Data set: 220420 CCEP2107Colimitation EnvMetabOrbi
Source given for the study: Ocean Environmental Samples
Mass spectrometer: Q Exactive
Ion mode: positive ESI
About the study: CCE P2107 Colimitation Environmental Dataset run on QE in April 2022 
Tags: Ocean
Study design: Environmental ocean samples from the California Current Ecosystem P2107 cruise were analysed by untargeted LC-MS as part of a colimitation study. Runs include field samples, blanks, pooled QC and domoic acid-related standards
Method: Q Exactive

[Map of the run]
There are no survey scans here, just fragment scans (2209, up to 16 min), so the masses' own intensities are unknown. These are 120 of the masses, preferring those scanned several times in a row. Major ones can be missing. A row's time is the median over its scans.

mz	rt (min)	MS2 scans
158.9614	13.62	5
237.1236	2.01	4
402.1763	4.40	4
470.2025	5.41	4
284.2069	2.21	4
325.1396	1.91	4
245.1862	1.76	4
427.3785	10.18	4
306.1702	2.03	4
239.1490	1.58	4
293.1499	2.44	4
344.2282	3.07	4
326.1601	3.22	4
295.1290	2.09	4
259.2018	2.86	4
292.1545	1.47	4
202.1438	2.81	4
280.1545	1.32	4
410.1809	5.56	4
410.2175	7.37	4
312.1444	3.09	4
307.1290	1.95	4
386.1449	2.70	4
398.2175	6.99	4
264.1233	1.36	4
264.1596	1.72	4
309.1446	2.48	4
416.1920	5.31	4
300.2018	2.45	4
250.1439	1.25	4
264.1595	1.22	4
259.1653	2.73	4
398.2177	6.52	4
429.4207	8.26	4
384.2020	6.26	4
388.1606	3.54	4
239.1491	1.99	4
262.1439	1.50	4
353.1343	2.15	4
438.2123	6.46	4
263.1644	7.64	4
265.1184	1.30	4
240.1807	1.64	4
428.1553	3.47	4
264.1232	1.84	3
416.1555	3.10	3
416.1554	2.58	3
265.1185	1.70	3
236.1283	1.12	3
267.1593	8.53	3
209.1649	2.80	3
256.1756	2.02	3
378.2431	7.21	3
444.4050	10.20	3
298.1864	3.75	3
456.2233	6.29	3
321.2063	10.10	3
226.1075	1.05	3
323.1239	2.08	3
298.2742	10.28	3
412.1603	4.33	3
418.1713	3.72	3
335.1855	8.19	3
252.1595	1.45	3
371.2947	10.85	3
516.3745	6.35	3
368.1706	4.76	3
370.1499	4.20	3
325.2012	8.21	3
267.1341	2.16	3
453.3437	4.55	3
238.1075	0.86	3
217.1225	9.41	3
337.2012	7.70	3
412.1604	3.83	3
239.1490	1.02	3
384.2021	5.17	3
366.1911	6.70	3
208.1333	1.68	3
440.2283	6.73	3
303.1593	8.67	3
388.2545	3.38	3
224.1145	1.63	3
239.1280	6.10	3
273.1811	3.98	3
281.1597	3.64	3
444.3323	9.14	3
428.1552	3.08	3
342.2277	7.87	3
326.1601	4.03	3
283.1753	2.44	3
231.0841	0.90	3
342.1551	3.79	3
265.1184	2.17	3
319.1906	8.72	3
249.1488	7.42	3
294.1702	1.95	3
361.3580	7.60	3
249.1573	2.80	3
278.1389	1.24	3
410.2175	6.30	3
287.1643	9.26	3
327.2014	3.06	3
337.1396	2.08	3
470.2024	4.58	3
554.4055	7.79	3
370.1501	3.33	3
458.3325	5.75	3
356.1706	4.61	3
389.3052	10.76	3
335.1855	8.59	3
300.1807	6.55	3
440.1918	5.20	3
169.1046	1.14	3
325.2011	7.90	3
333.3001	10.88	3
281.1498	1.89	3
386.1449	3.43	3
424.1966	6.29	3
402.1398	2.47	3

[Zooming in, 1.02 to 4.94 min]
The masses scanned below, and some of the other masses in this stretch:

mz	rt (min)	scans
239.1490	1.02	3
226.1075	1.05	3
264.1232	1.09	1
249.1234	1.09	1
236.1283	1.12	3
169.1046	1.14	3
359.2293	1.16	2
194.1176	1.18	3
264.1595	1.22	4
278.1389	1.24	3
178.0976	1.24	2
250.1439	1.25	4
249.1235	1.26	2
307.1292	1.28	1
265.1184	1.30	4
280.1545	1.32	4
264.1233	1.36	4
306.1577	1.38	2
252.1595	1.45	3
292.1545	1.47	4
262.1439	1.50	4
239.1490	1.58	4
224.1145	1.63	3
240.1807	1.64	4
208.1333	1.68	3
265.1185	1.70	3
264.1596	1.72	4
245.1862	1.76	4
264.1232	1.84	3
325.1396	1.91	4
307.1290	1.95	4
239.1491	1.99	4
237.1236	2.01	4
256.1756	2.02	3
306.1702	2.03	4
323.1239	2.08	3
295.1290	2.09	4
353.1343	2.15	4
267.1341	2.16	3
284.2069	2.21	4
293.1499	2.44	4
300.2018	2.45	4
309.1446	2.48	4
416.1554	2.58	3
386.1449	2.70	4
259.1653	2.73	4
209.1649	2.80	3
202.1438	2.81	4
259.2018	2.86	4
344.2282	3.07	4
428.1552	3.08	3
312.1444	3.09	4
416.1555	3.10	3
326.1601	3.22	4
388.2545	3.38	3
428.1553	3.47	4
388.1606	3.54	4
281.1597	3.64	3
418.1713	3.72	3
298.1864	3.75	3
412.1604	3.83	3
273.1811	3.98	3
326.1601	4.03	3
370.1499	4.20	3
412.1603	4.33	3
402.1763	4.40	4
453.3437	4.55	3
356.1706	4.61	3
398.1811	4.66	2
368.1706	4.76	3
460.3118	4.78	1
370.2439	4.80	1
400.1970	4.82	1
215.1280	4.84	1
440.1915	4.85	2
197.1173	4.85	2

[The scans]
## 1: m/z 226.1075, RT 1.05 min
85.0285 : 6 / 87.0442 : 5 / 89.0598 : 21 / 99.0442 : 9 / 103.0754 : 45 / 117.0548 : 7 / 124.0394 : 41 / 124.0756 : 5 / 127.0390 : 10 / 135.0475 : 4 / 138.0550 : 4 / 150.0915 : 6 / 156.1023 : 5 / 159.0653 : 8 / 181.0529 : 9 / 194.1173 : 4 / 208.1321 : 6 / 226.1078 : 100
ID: Composition C11H16NO4+; not identified further. (p = 0.99).
Peak assignments: 85.0285 = C4H5O2+ | 87.0442 = C4H7O2+ | 89.0598 = C4H9O2+ | 99.0442 = C5H7O2+ | 103.0754 = C5H11O2+ | 117.0548 = C5H9O3+ | 124.0394 = C6H6NO2+ | 124.0756 = C7H10NO+ | 127.0390 = C6H7O3+ loss of C5H9NO | 138.0550 = C7H8NO2+ loss of C4H8O2 | 150.0915 = C9H12NO+ loss of C2H4O3 | 156.1023 = C8H14NO2+ loss of C3H2O2 | 159.0653 = C7H11O4+ loss of C4H5N | 226.1078 = C11H16NO4+ (precursor)

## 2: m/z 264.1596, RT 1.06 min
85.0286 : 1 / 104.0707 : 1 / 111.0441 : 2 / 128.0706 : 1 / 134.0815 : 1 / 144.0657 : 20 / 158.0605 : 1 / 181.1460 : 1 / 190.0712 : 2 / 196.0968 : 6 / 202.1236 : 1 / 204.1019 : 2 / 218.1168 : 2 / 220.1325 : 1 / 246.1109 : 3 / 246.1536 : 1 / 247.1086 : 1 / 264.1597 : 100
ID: Composition C15H22NO3+; not identified further. (p = 0.95).
Peak assignments: 85.0286 = C4H5O2+ | 104.0707 = C4H10NO2+ | 111.0441 = C6H7O2+ | 128.0706 = C6H10NO2+ | 134.0815 = C5H12NO3+ | 144.0657 = C6H10NO3+ | 196.0968 = C10H14NO3+ loss of C5H8 | 202.1236 = C13H16NO+ loss of C2H6O2 | 204.1019 = C12H14NO2+ loss of C3H8O | 264.1597 = C15H22NO3+ (precursor)

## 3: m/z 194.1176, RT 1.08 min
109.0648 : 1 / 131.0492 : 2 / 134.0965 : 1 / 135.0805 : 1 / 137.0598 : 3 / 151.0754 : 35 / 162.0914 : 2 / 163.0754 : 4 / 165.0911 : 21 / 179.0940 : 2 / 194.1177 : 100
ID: Composition C11H16NO2+; not identified further. (p = 1.00). Class: Tetrahydroisoquinolines.
Peak assignments: 131.0492 = C9H7O+ | 137.0598 = C8H9O2+ loss of C3H7N | 151.0754 = C9H11O2+ loss of C2H5N | 162.0914 = C10H12NO+ loss of CH4O | 163.0754 = C10H11O2+ loss of CH5N | 165.0911 = C10H13O2+ loss of CH3N | 194.1177 = C11H16NO2+ (precursor)

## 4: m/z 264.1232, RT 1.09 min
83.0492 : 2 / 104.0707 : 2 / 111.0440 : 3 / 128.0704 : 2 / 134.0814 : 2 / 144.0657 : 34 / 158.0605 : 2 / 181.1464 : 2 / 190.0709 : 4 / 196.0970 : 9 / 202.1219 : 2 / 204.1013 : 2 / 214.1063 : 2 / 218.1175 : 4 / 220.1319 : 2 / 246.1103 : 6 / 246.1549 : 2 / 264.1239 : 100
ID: Composition C14H18NO4+; not identified further. (p = 1.00).
Peak assignments: 83.0492 = C5H7O+ | 104.0707 = C4H10NO2+ | 111.0440 = C6H7O2+ | 128.0704 = C6H10NO2+ | 134.0814 = C5H12NO3+ | 144.0657 = C6H10NO3+ | 158.0605 = C10H8NO+ | 196.0970 = C10H14NO3+ loss of C4H4O | 202.1219 = C13H16NO+ loss of CH2O3 | 204.1013 = C12H14NO2+ loss of C2H4O2 | 218.1175 = C13H16NO2+ loss of CH2O2 | 264.1239 = C14H18NO4+ (precursor)

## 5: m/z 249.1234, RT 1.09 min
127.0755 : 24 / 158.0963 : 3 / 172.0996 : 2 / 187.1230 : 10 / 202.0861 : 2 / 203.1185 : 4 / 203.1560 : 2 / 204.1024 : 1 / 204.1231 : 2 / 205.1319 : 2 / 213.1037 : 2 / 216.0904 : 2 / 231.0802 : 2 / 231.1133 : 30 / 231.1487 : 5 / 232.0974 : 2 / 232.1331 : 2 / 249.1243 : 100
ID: C13H17N2O3+; most likely C13H16N2O3 as [M+H]+. No structure assigned. (p = 0.83).
Peak assignments: 127.0755 = C7H11O2+ | 158.0963 = C11H12N+ loss of C2H5NO3 | 187.1230 = C12H15N2+ loss of CH2O3 | 202.0861 = C12H12NO2+ loss of CH5NO | 203.1185 = C12H15N2O+ loss of CH2O2 | 204.1024 = C12H14NO2+ loss of CH3NO | 231.1133 = C13H15N2O2+ loss of H2O | 232.0974 = C13H14NO3+ loss of NH3 | 249.1243 = C13H17N2O3+ (precursor)

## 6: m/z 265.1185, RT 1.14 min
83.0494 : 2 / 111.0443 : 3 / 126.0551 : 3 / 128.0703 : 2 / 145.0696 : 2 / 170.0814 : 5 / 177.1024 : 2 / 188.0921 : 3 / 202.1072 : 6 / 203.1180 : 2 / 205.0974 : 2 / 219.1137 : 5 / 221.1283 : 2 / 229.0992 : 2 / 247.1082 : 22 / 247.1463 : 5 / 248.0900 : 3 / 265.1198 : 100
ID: Composition C13H17N2O4+; not identified further. (p = 1.00).
Peak assignments: 83.0494 = C5H7O+ | 111.0443 = C6H7O2+ | 126.0551 = C6H8NO2+ | 128.0703 = C6H10NO2+ | 170.0814 = C8H12NO3+ loss of C5H5NO | 177.1024 = C10H13N2O+ loss of C3H4O3 | 188.0921 = C8H14NO4+ loss of C5H3N | 203.1180 = C12H15N2O+ loss of CH2O3 | 205.0974 = C11H13N2O2+ loss of C2H4O2 | 219.1137 = C12H15N2O2+ loss of CH2O2 | 221.1283 = C12H17N2O2+ loss of CO2 | 247.1082 = C13H15N2O3+ loss of H2O | 265.1198 = C13H17N2O4+ (precursor)

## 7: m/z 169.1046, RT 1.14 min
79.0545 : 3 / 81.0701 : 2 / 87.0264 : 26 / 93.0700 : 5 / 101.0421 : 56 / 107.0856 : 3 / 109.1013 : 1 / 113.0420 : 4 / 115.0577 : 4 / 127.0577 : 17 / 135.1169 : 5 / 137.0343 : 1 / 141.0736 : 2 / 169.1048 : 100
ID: Composition C10H17S+; not identified further. (p = 1.00).
Peak assignments: 79.0545 = C6H7+ loss of C4H10S | 81.0701 = C6H9+ loss of C4H8S | 87.0264 = C4H7S+ loss of C6H10 | 93.0700 = C7H9+ loss of C3H8S | 101.0421 = C5H9S+ loss of C5H8 | 107.0856 = C8H11+ loss of C2H6S | 113.0420 = C6H9S+ loss of C4H8 | 115.0577 = C6H11S+ loss of C4H6 | 127.0577 = C7H11S+ loss of C3H6 | 135.1169 = C10H15+ loss of H2S | 169.1048 = C10H17S+ (precursor)

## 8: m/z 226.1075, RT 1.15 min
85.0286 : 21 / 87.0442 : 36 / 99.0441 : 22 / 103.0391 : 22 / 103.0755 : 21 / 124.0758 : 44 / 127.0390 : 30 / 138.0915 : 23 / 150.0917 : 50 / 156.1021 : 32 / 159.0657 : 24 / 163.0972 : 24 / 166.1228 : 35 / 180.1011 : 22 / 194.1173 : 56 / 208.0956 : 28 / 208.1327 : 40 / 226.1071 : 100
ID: Level 4: C11H16NO4+.
Peak assignments: 85.0286 = C4H5O2+ | 87.0442 = C4H7O2+ | 99.0441 = C5H7O2+ | 103.0391 = C4H7O3+ | 103.0755 = C5H11O2+ | 124.0758 = C7H10NO+ | 127.0390 = C6H7O3+ loss of C5H9NO | 138.0915 = C8H12NO+ loss of C3H4O3 | 150.0917 = C9H12NO+ loss of C2H4O3 | 156.1021 = C8H14NO2+ loss of C3H2O2 | 159.0657 = C7H11O4+ loss of C4H5N | 226.1071 = C11H16NO4+ (precursor)

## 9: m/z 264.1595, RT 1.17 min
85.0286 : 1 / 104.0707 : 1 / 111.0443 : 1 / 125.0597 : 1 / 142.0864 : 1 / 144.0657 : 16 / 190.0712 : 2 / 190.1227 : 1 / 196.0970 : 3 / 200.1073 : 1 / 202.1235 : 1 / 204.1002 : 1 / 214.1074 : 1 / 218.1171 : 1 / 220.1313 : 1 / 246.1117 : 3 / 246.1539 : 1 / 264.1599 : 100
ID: Composition C15H22NO3+; not identified further. (p = 0.95).
Peak assignments: 85.0286 = C4H5O2+ | 104.0707 = C4H10NO2+ | 111.0443 = C6H7O2+ | 125.0597 = C7H9O2+ | 142.0864 = C7H12NO2+ | 144.0657 = C6H10NO3+ | 190.1227 = C12H16NO+ loss of C3H6O2 | 196.0970 = C10H14NO3+ loss of C5H8 | 200.1073 = C13H14NO+ | 202.1235 = C13H16NO+ loss of C2H6O2 | 218.1171 = C13H16NO2+ loss of C2H6O | 264.1599 = C15H22NO3+ (precursor)

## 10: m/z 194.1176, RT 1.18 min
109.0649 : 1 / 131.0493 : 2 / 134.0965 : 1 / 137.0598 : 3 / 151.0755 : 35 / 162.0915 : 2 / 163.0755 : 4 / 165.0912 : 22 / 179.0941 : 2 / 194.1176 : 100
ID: Composition C11H16NO2+; not identified further. (p = 1.00). Class: Tetrahydroisoquinolines.
Peak assignments: 131.0493 = C9H7O+ | 134.0965 = C9H12N+ loss of C2H4O2 | 137.0598 = C8H9O2+ loss of C3H7N | 151.0755 = C9H11O2+ loss of C2H5N | 162.0915 = C10H12NO+ loss of CH4O | 163.0755 = C10H11O2+ loss of CH5N | 165.0912 = C10H13O2+ loss of CH3N | 194.1176 = C11H16NO2+ (precursor)

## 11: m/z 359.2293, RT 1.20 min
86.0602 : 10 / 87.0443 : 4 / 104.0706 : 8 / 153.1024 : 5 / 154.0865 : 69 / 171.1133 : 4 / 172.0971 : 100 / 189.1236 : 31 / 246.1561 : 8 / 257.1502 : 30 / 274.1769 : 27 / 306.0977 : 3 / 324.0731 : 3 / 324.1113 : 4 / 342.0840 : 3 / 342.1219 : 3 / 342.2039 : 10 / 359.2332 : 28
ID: C16H31N4O5+; most likely C16H30N4O5 as [M+H]+. No structure assigned. (p = 0.98). Class: Carboxylic acids and derivatives.
Possible structures for C16H30N4O5 [M+H]+ (probability): NCCCC(=O)NCCCC(=O)NCCCC(=O)NCCCC(=O)O (0.47) | none of these (0.53)
Peak assignments: 86.0602 = C4H8NO+ | 87.0443 = C4H7O2+ | 104.0706 = C4H10NO2+ | 153.1024 = C8H13N2O+ | 154.0865 = C8H12NO2+ | 172.0971 = C8H14NO3+ | 189.1236 = C8H17N2O3+ | 257.1502 = C12H21N2O4+ | 274.1769 = C12H24N3O4+ loss of C4H7NO | 359.2332 = C16H31N4O5+ (precursor)

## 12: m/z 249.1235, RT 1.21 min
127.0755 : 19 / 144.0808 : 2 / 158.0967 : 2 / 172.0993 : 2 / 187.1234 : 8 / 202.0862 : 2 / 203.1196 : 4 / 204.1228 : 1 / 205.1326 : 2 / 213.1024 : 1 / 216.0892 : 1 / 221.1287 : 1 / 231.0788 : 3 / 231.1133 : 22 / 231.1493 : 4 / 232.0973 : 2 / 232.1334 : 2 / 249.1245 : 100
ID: Composition C13H17N2O3+; not identified further. (p = 1.00).
Peak assignments: 127.0755 = C7H11O2+ | 144.0808 = C10H10N+ | 158.0967 = C11H12N+ loss of C2H5NO3 | 187.1234 = C12H15N2+ loss of CH2O3 | 202.0862 = C12H12NO2+ loss of CH5NO | 213.1024 = C13H13N2O+ loss of 2 H2O | 221.1287 = C12H17N2O2+ loss of CO | 231.1133 = C13H15N2O2+ loss of H2O | 232.0973 = C13H14NO3+ loss of NH3 | 249.1245 = C13H17N2O3+ (precursor)

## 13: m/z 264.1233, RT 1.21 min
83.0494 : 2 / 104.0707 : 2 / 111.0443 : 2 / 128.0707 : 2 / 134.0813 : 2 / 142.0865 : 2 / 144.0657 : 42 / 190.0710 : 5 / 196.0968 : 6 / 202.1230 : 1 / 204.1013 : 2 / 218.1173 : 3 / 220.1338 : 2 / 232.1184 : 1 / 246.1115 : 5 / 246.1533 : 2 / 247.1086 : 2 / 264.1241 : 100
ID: C14H18NO4+; most likely C14H17NO4 as [M+H]+. No structure assigned. (p = 0.75).
Possible structures for C14H17NO4 [M+H]+ (probability): 2-morpholin-4-yl-4-oxo-4-phenylbutanoic acid, O=C(CC(C(=O)O)N1CCOCC1)c1ccccc1 (0.31) | none of these (0.69)
Peak assignments: 83.0494 = C5H7O+ | 104.0707 = C4H10NO2+ | 111.0443 = C6H7O2+ | 128.0707 = C6H10NO2+ | 142.0865 = C7H12NO2+ | 144.0657 = C6H10NO3+ | 196.0968 = C10H14NO3+ loss of C4H4O | 204.1013 = C12H14NO2+ loss of C2H4O2 | 218.1173 = C13H16NO2+ loss of CH2O2 | 264.1241 = C14H18NO4+ (precursor)

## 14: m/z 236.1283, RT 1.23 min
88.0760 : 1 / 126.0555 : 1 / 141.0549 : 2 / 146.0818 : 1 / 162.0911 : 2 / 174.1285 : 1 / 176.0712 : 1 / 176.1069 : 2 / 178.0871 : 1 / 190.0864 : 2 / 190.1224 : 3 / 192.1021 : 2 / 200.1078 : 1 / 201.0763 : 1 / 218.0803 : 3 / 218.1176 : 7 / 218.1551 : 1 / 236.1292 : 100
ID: Composition C13H18NO3+; not identified further. (p = 0.99).
Peak assignments: 88.0760 = C4H10NO+ | 126.0555 = C6H8NO2+ | 141.0549 = C7H9O3+ loss of C6H9N | 146.0818 = C6H12NO3+ loss of C7H6 | 162.0911 = C10H12NO+ loss of C3H6O2 | 174.1285 = C12H16N+ loss of CH2O3 | 176.0712 = C10H10NO2+ loss of C3H8O | 176.1069 = C11H14NO+ loss of C2H4O2 | 178.0871 = C10H12NO2+ loss of C3H6O | 190.0864 = C11H12NO2+ loss of C2H6O | 190.1224 = C12H16NO+ loss of CH2O2 | 192.1021 = C11H14NO2+ loss of C2H4O | 200.1078 = C13H14NO+ loss of 2 H2O | 218.1176 = C13H16NO2+ loss of H2O | 236.1292 = C13H18NO3+ (precursor)

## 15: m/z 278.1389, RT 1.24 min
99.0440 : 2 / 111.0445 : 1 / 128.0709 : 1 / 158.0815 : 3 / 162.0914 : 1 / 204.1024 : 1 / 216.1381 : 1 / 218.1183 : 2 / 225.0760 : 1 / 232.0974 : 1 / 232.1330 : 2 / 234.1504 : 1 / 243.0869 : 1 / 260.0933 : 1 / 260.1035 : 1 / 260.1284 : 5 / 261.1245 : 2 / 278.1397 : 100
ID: Composition C15H20NO4+; not identified further. (p = 1.00).
Peak assignments: 99.0440 = C5H7O2+ | 111.0445 = C6H7O2+ | 128.0709 = C6H10NO2+ | 158.0815 = C7H12NO3+ | 162.0914 = C10H12NO+ | 204.1024 = C12H14NO2+ loss of C3H6O2 | 216.1381 = C14H18NO+ loss of CH2O3 | 218.1183 = C13H16NO2+ loss of C2H4O2 | 232.0974 = C13H14NO3+ loss of C2H6O | 232.1330 = C14H18NO2+ loss of CH2O2 | 260.1284 = C15H18NO3+ loss of H2O | 278.1397 = C15H20NO4+ (precursor)

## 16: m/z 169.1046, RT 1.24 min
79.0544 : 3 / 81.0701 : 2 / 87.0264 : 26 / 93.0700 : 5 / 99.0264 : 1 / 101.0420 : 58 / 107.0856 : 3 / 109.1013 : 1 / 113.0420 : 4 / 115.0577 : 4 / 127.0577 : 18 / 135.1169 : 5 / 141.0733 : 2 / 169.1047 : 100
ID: Composition C10H17S+; not identified further. (p = 1.00).
Peak assignments: 79.0544 = C6H7+ loss of C4H10S | 87.0264 = C4H7S+ loss of C6H10 | 93.0700 = C7H9+ loss of C3H8S | 101.0420 = C5H9S+ loss of C5H8 | 107.0856 = C8H11+ loss of C2H6S | 113.0420 = C6H9S+ loss of C4H8 | 115.0577 = C6H11S+ loss of C4H6 | 127.0577 = C7H11S+ loss of C3H6 | 135.1169 = C10H15+ loss of H2S | 169.1047 = C10H17S+ (precursor)

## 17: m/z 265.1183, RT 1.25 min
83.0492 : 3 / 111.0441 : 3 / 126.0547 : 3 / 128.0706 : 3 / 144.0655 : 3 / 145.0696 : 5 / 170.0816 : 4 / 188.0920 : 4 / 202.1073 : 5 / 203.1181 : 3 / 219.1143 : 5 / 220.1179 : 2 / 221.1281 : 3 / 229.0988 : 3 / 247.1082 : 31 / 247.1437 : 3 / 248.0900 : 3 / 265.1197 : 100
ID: Composition C13H17N2O4+; not identified further. (p = 0.99).
Peak assignments: 83.0492 = C5H7O+ | 111.0441 = C6H7O2+ | 126.0547 = C6H8NO2+ | 128.0706 = C6H10NO2+ | 144.0655 = C6H10NO3+ | 170.0816 = C8H12NO3+ loss of C5H5NO | 188.0920 = C8H14NO4+ loss of C5H3N | 203.1181 = C12H15N2O+ loss of CH2O3 | 221.1281 = C12H17N2O2+ loss of CO2 | 247.1082 = C13H15N2O3+ loss of H2O | 265.1197 = C13H17N2O4+ (precursor)

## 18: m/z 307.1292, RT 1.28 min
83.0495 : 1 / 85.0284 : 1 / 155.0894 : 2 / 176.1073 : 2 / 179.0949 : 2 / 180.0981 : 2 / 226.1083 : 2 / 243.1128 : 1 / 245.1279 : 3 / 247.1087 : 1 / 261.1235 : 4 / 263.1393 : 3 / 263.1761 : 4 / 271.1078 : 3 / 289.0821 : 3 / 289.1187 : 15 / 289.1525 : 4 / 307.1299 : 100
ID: Composition C15H19N2O5+; not identified further. (p = 1.00).
Peak assignments: 83.0495 = C5H7O+ | 85.0284 = C4H5O2+ | 176.1073 = C11H14NO+ | 179.0949 = C10H13NO2+• | 226.1083 = C11H16NO4+ loss of C4H3NO | 243.1128 = C14H15N2O2+ loss of CH2O2 + H2O | 245.1279 = C14H17N2O2+ loss of CH2O3 | 247.1087 = C13H15N2O3+ loss of C2H4O2 | 261.1235 = C14H17N2O3+ loss of CH2O2 | 263.1393 = C14H19N2O3+ loss of CO2 | 271.1078 = C15H15N2O3+ loss of 2 H2O | 289.1187 = C15H17N2O4+ loss of H2O | 307.1299 = C15H19N2O5+ (precursor)

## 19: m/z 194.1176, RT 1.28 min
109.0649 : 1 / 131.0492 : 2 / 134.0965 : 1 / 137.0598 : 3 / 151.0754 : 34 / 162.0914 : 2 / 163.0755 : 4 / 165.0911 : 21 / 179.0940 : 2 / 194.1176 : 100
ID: Composition C11H16NO2+; not identified further. (p = 1.00). Class: Tetrahydroisoquinolines.
Peak assignments: 131.0492 = C9H7O+ | 134.0965 = C9H12N+ loss of C2H4O2 | 137.0598 = C8H9O2+ loss of C3H7N | 151.0754 = C9H11O2+ loss of C2H5N | 162.0914 = C10H12NO+ loss of CH4O | 163.0755 = C10H11O2+ loss of CH5N | 165.0911 = C10H13O2+ loss of CH3N | 194.1176 = C11H16NO2+ (precursor)

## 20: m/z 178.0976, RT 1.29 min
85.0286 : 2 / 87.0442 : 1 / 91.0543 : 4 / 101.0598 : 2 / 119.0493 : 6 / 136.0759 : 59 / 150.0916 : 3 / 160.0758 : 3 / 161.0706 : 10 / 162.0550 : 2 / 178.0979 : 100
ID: Composition C9H12N3O+; not identified further. (p = 0.99).
Peak assignments: 91.0543 = C7H7+ loss of C2H5N3O | 119.0493 = C8H7O+ loss of CH5N3 | 136.0759 = C8H10NO+ loss of CH2N2 | 161.0706 = C9H9N2O+ loss of NH3 | 178.0979 = C9H12N3O+ (precursor)

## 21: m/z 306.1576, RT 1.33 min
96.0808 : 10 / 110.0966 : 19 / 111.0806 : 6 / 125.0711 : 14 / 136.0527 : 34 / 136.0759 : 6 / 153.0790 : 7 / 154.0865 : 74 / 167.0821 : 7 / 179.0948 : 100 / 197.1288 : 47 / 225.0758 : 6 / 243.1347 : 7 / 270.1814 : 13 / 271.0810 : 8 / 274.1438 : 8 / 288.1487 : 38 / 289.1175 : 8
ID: Formula candidates: C12H25N3O4P+, score 0.30. Losses from the precursor: HCl to 270.1814. Low-mass fragments fit 167.0821 C8H11N2O2+, 154.0865 C8H12NO2+, 136.0759 C8H10NO+, 125.0711 C6H9N2O+, 111.0806 C7H11O+, 110.0966 C7H12N+, 96.0808 C6H10N+.

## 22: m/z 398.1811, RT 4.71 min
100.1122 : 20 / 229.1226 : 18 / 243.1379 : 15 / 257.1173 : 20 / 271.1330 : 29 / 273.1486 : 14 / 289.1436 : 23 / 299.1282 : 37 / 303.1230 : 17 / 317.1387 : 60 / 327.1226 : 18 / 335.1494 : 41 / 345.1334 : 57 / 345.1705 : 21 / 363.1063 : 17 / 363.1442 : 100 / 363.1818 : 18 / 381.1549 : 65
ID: Composition C19H28NO8+; not identified further. (p = 1.00).
Peak assignments: 229.1226 = C15H17O2+ | 243.1379 = C16H19O2+ | 257.1173 = C16H17O3+ | 271.1330 = C17H19O3+ | 273.1486 = C17H21O3+ | 289.1436 = C17H21O4+ | 299.1282 = C18H19O4+ | 303.1230 = C17H19O5+ | 317.1387 = C18H21O5+ | 327.1226 = C19H19O5+ | 335.1494 = C18H23O6+ loss of CH5NO2 | 345.1334 = C19H21O6+ loss of 2 H2O + NH3 | 363.1442 = C19H23O7+ loss of H2O + NH3 | 381.1549 = C19H25O8+ loss of NH3

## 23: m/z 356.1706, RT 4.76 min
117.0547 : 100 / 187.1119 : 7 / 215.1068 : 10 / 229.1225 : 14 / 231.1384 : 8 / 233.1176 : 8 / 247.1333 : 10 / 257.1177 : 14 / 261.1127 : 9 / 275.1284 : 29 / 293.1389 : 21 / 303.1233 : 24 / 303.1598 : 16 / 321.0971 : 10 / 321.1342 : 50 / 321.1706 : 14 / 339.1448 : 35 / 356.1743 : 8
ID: C17H26NO7+; most likely C17H22O7 as [M+NH4]+. No structure assigned. (p = 0.99).
Peak assignments: 117.0547 = C5H9O3+ | 187.1119 = C13H15O+ | 215.1068 = C14H15O2+ | 229.1225 = C15H17O2+ | 231.1384 = C15H19O2+ | 233.1176 = C14H17O3+ | 247.1333 = C15H19O3+ | 257.1177 = C16H17O3+ | 261.1127 = C15H17O4+ | 275.1284 = C16H19O4+ | 293.1389 = C16H21O5+ loss of CH5NO2 | 303.1233 = C17H19O5+ loss of 2 H2O + NH3 | 321.1342 = C17H21O6+ loss of H2O + NH3 | 339.1448 = C17H23O7+ loss of NH3 | 356.1743 = C17H26NO7+ (precursor)

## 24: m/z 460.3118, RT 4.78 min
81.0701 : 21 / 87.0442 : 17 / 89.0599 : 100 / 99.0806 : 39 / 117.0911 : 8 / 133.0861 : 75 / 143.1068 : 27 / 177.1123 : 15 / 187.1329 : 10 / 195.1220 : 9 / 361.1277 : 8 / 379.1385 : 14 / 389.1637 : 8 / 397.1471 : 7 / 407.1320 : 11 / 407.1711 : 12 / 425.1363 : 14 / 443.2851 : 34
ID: C20H46NO10+; most likely C20H42O10 as [M+NH4]+. No structure assigned. (p = 0.98).
Peak assignments: 81.0701 = C6H9+ | 87.0442 = C4H7O2+ | 89.0599 = C4H9O2+ | 99.0806 = C6H11O+ | 117.0911 = C6H13O2+ | 133.0861 = C6H13O3+ | 143.1068 = C8H15O2+ | 177.1123 = C8H17O4+ | 187.1329 = C10H19O3+ | 443.2851 = C20H43O10+ loss of NH3

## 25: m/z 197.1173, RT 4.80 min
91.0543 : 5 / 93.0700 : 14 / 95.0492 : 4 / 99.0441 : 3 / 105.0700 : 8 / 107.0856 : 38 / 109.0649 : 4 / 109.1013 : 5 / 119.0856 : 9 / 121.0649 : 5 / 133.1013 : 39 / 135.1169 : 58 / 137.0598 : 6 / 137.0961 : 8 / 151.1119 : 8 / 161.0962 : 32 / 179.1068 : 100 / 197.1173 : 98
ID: Putatively Loliolide (C11H16O3, [M+H]+): C1C(O)CC(C)(C)C2=CC(=O)OC12C. Class: Benzofurans.
Peak assignments: 91.0543 = C7H7+ | 93.0700 = C7H9+ | 95.0492 = C6H7O+ | 99.0441 = C5H7O2+ loss of C6H10O | 105.0700 = C8H9+ loss of C3H8O3 | 107.0856 = C8H11+ loss of C3H6O3 | 109.0649 = C7H9O+ loss of C4H8O2 | 109.1013 = C8H13+ loss of C3H4O3 | 119.0856 = C9H11+ loss of C2H6O3 | 121.0649 = C8H9O+ loss of C3H8O2 | 133.1013 = C10H13+ loss of CH2O2 + H2O | 135.1169 = C10H15+ loss of CH2O3 | 137.0598 = C8H9O2+ loss of C3H8O | 137.0961 = C9H13O+ loss of C2H4O2 | 151.1119 = C10H15O+ loss of CH2O2 | 161.0962 = C11H13O+ loss of 2 H2O | 179.1068 = C11H15O2+ loss of H2O | 197.1173 = C11H17O3+ (precursor)

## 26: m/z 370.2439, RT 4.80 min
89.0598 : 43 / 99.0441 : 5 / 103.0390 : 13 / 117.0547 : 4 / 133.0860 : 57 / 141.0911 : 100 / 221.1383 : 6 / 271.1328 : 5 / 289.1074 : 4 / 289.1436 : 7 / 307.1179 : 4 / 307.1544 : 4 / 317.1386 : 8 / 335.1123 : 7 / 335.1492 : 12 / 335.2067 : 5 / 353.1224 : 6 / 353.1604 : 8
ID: C16H36NO8+; most likely C16H32O8 as [M+NH4]+. No structure assigned. (p = 0.93).
Peak assignments: 89.0598 = C4H9O2+ | 99.0441 = C5H7O2+ | 103.0390 = C4H7O3+ | 117.0547 = C5H9O3+ | 133.0860 = C6H13O3+ | 141.0911 = C8H13O2+ | 221.1383 = C10H21O5+ | 335.2067 = C16H31O7+ loss of H2O + NH3

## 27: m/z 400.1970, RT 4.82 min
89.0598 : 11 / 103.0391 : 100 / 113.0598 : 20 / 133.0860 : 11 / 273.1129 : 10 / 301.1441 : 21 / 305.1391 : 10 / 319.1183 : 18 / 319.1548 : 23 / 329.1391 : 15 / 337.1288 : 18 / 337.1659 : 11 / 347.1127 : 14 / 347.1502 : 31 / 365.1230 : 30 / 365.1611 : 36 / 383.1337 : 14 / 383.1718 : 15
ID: C19H30NO8+; most likely C19H26O8 as [M+NH4]+. No structure assigned. (p = 0.94).
Peak assignments: 89.0598 = C4H9O2+ | 103.0391 = C4H7O3+ | 113.0598 = C6H9O2+ | 133.0860 = C6H13O3+ | 273.1129 = C16H17O4+ | 301.1441 = C18H21O4+ | 305.1391 = C17H21O5+ | 319.1183 = C17H19O6+ | 319.1548 = C18H23O5+ | 329.1391 = C19H21O5+ | 337.1288 = C17H21O7+ | 337.1659 = C18H25O6+ loss of CH5NO2 | 347.1502 = C19H23O6+ loss of 2 H2O + NH3 | 365.1611 = C19H25O7+ loss of H2O + NH3

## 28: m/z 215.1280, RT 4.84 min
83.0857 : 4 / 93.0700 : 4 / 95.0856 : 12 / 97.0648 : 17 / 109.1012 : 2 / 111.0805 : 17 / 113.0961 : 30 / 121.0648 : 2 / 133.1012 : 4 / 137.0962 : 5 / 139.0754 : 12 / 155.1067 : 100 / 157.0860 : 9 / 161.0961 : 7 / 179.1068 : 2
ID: Composition C11H19O4+; not identified further. (p = 1.00). Class: Keto acids and derivatives.
Peak assignments: 83.0857 = C6H11+ | 95.0856 = C7H11+ | 97.0648 = C6H9O+ | 111.0805 = C7H11O+ | 113.0961 = C7H13O+ | 137.0962 = C9H13O+ loss of C2H6O3 | 139.0754 = C8H11O2+ loss of C3H8O2 | 155.1067 = C9H15O2+ loss of C2H4O2 | 157.0860 = C8H13O3+ loss of C3H6O | 161.0961 = C11H13O+ loss of 3 H2O

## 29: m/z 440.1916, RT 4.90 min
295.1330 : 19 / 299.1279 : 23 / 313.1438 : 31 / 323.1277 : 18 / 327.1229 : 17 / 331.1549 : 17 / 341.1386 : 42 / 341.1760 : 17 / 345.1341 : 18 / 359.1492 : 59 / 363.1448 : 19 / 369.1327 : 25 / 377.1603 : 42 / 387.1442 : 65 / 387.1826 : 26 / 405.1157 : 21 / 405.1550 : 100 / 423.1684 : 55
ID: C21H30NO9+; most likely C21H26O9 as [M+NH4]+. No structure assigned. (p = 0.95).
Peak assignments: 295.1330 = C19H19O3+ | 299.1279 = C18H19O4+ | 313.1438 = C19H21O4+ | 323.1277 = C20H19O4+ | 327.1229 = C19H19O5+ | 331.1549 = C19H23O5+ | 341.1386 = C20H21O5+ | 345.1341 = C19H21O6+ | 359.1492 = C20H23O6+ | 363.1448 = C19H23O7+ loss of C2H7NO2 | 369.1327 = C21H21O6+ | 377.1603 = C20H25O7+ loss of CH5NO2 | 387.1442 = C21H23O7+ loss of 2 H2O + NH3 | 405.1550 = C21H25O8+ loss of H2O + NH3

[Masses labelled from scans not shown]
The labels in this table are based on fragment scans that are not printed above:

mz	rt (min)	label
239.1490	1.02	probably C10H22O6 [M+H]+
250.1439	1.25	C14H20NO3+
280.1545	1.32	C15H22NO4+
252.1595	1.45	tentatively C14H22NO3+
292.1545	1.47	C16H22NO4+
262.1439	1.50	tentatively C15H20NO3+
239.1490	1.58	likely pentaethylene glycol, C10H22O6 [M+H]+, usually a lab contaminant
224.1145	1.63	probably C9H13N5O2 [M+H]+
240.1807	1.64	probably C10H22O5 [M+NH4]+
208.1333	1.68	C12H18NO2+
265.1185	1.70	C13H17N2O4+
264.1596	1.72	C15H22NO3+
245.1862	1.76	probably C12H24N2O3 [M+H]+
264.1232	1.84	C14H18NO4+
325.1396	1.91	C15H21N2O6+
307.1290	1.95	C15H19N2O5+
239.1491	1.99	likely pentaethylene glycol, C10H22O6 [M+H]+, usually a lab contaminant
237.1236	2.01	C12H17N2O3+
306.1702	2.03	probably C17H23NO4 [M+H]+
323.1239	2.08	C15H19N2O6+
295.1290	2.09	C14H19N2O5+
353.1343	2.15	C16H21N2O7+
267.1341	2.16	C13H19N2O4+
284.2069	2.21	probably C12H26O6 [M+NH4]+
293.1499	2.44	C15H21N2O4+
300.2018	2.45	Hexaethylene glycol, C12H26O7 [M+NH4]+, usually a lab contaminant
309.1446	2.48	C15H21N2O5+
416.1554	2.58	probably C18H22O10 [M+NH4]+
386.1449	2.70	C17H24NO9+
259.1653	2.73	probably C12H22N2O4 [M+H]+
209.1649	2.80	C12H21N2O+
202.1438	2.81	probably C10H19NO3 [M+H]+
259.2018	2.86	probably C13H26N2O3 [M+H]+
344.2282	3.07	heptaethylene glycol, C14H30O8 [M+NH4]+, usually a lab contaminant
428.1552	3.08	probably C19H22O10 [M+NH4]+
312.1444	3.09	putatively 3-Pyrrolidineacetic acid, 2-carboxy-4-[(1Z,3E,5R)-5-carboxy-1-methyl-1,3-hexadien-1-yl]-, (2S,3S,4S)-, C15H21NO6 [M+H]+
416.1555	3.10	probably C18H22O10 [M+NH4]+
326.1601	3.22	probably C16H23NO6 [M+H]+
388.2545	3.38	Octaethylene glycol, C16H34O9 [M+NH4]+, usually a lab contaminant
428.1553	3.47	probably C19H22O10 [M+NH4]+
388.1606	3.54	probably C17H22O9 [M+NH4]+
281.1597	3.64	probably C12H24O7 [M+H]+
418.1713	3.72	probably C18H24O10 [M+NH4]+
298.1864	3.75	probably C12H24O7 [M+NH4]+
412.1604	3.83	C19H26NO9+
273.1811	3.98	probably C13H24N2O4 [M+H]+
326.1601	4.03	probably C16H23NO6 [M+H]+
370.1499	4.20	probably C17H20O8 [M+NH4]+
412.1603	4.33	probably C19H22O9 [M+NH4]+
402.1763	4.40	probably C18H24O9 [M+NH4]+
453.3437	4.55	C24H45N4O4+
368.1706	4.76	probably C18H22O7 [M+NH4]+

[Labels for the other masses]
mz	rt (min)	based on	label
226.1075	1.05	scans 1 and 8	C11H16NO4+
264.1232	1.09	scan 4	C14H18NO4+
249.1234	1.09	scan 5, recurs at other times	probably C13H16N2O3 [M+H]+ (perhaps background, or a peak's tail)
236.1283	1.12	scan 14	C13H18NO3+
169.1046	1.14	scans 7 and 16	C10H17S+
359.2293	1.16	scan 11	probably C16H30N4O5 [M+H]+
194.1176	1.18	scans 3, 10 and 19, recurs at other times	C11H16NO2+ (perhaps background, or a peak's tail)
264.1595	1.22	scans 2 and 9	C15H22NO3+
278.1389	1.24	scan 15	C15H20NO4+
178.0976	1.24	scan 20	C9H12N3O+
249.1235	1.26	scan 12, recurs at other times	C13H17N2O3+ (perhaps background, or a peak's tail)
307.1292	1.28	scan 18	C15H19N2O5+
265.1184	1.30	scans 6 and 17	C13H17N2O4+
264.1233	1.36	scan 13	probably C14H17NO4 [M+H]+
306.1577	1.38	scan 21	unlabelled
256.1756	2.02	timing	probably [M+NH4]+ of the molecule that gives 239.1491 (likely pentaethylene glycol), usually a lab contaminant
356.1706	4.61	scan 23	probably C17H22O7 [M+NH4]+
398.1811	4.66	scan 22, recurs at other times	C19H28NO8+ (perhaps background, or a peak's tail)
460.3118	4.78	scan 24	probably C20H42O10 [M+NH4]+, in a PEG-type series, so probably a contaminant
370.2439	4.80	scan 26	probably C16H32O8 [M+NH4]+
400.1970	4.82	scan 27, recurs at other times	probably C19H26O8 [M+NH4]+ (perhaps background, or a peak's tail)
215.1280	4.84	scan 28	C11H19O4+
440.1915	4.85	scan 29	probably C21H26O9 [M+NH4]+
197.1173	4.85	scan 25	putatively Loliolide, C11H16O3 [M+H]+

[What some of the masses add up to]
- At 1.99 min, 2 masses probably come from one molecule, likely pentaethylene glycol (C10H22O6), usually a lab contaminant: 239.1491 [M+H]+ and 256.1756 [M+NH4]+.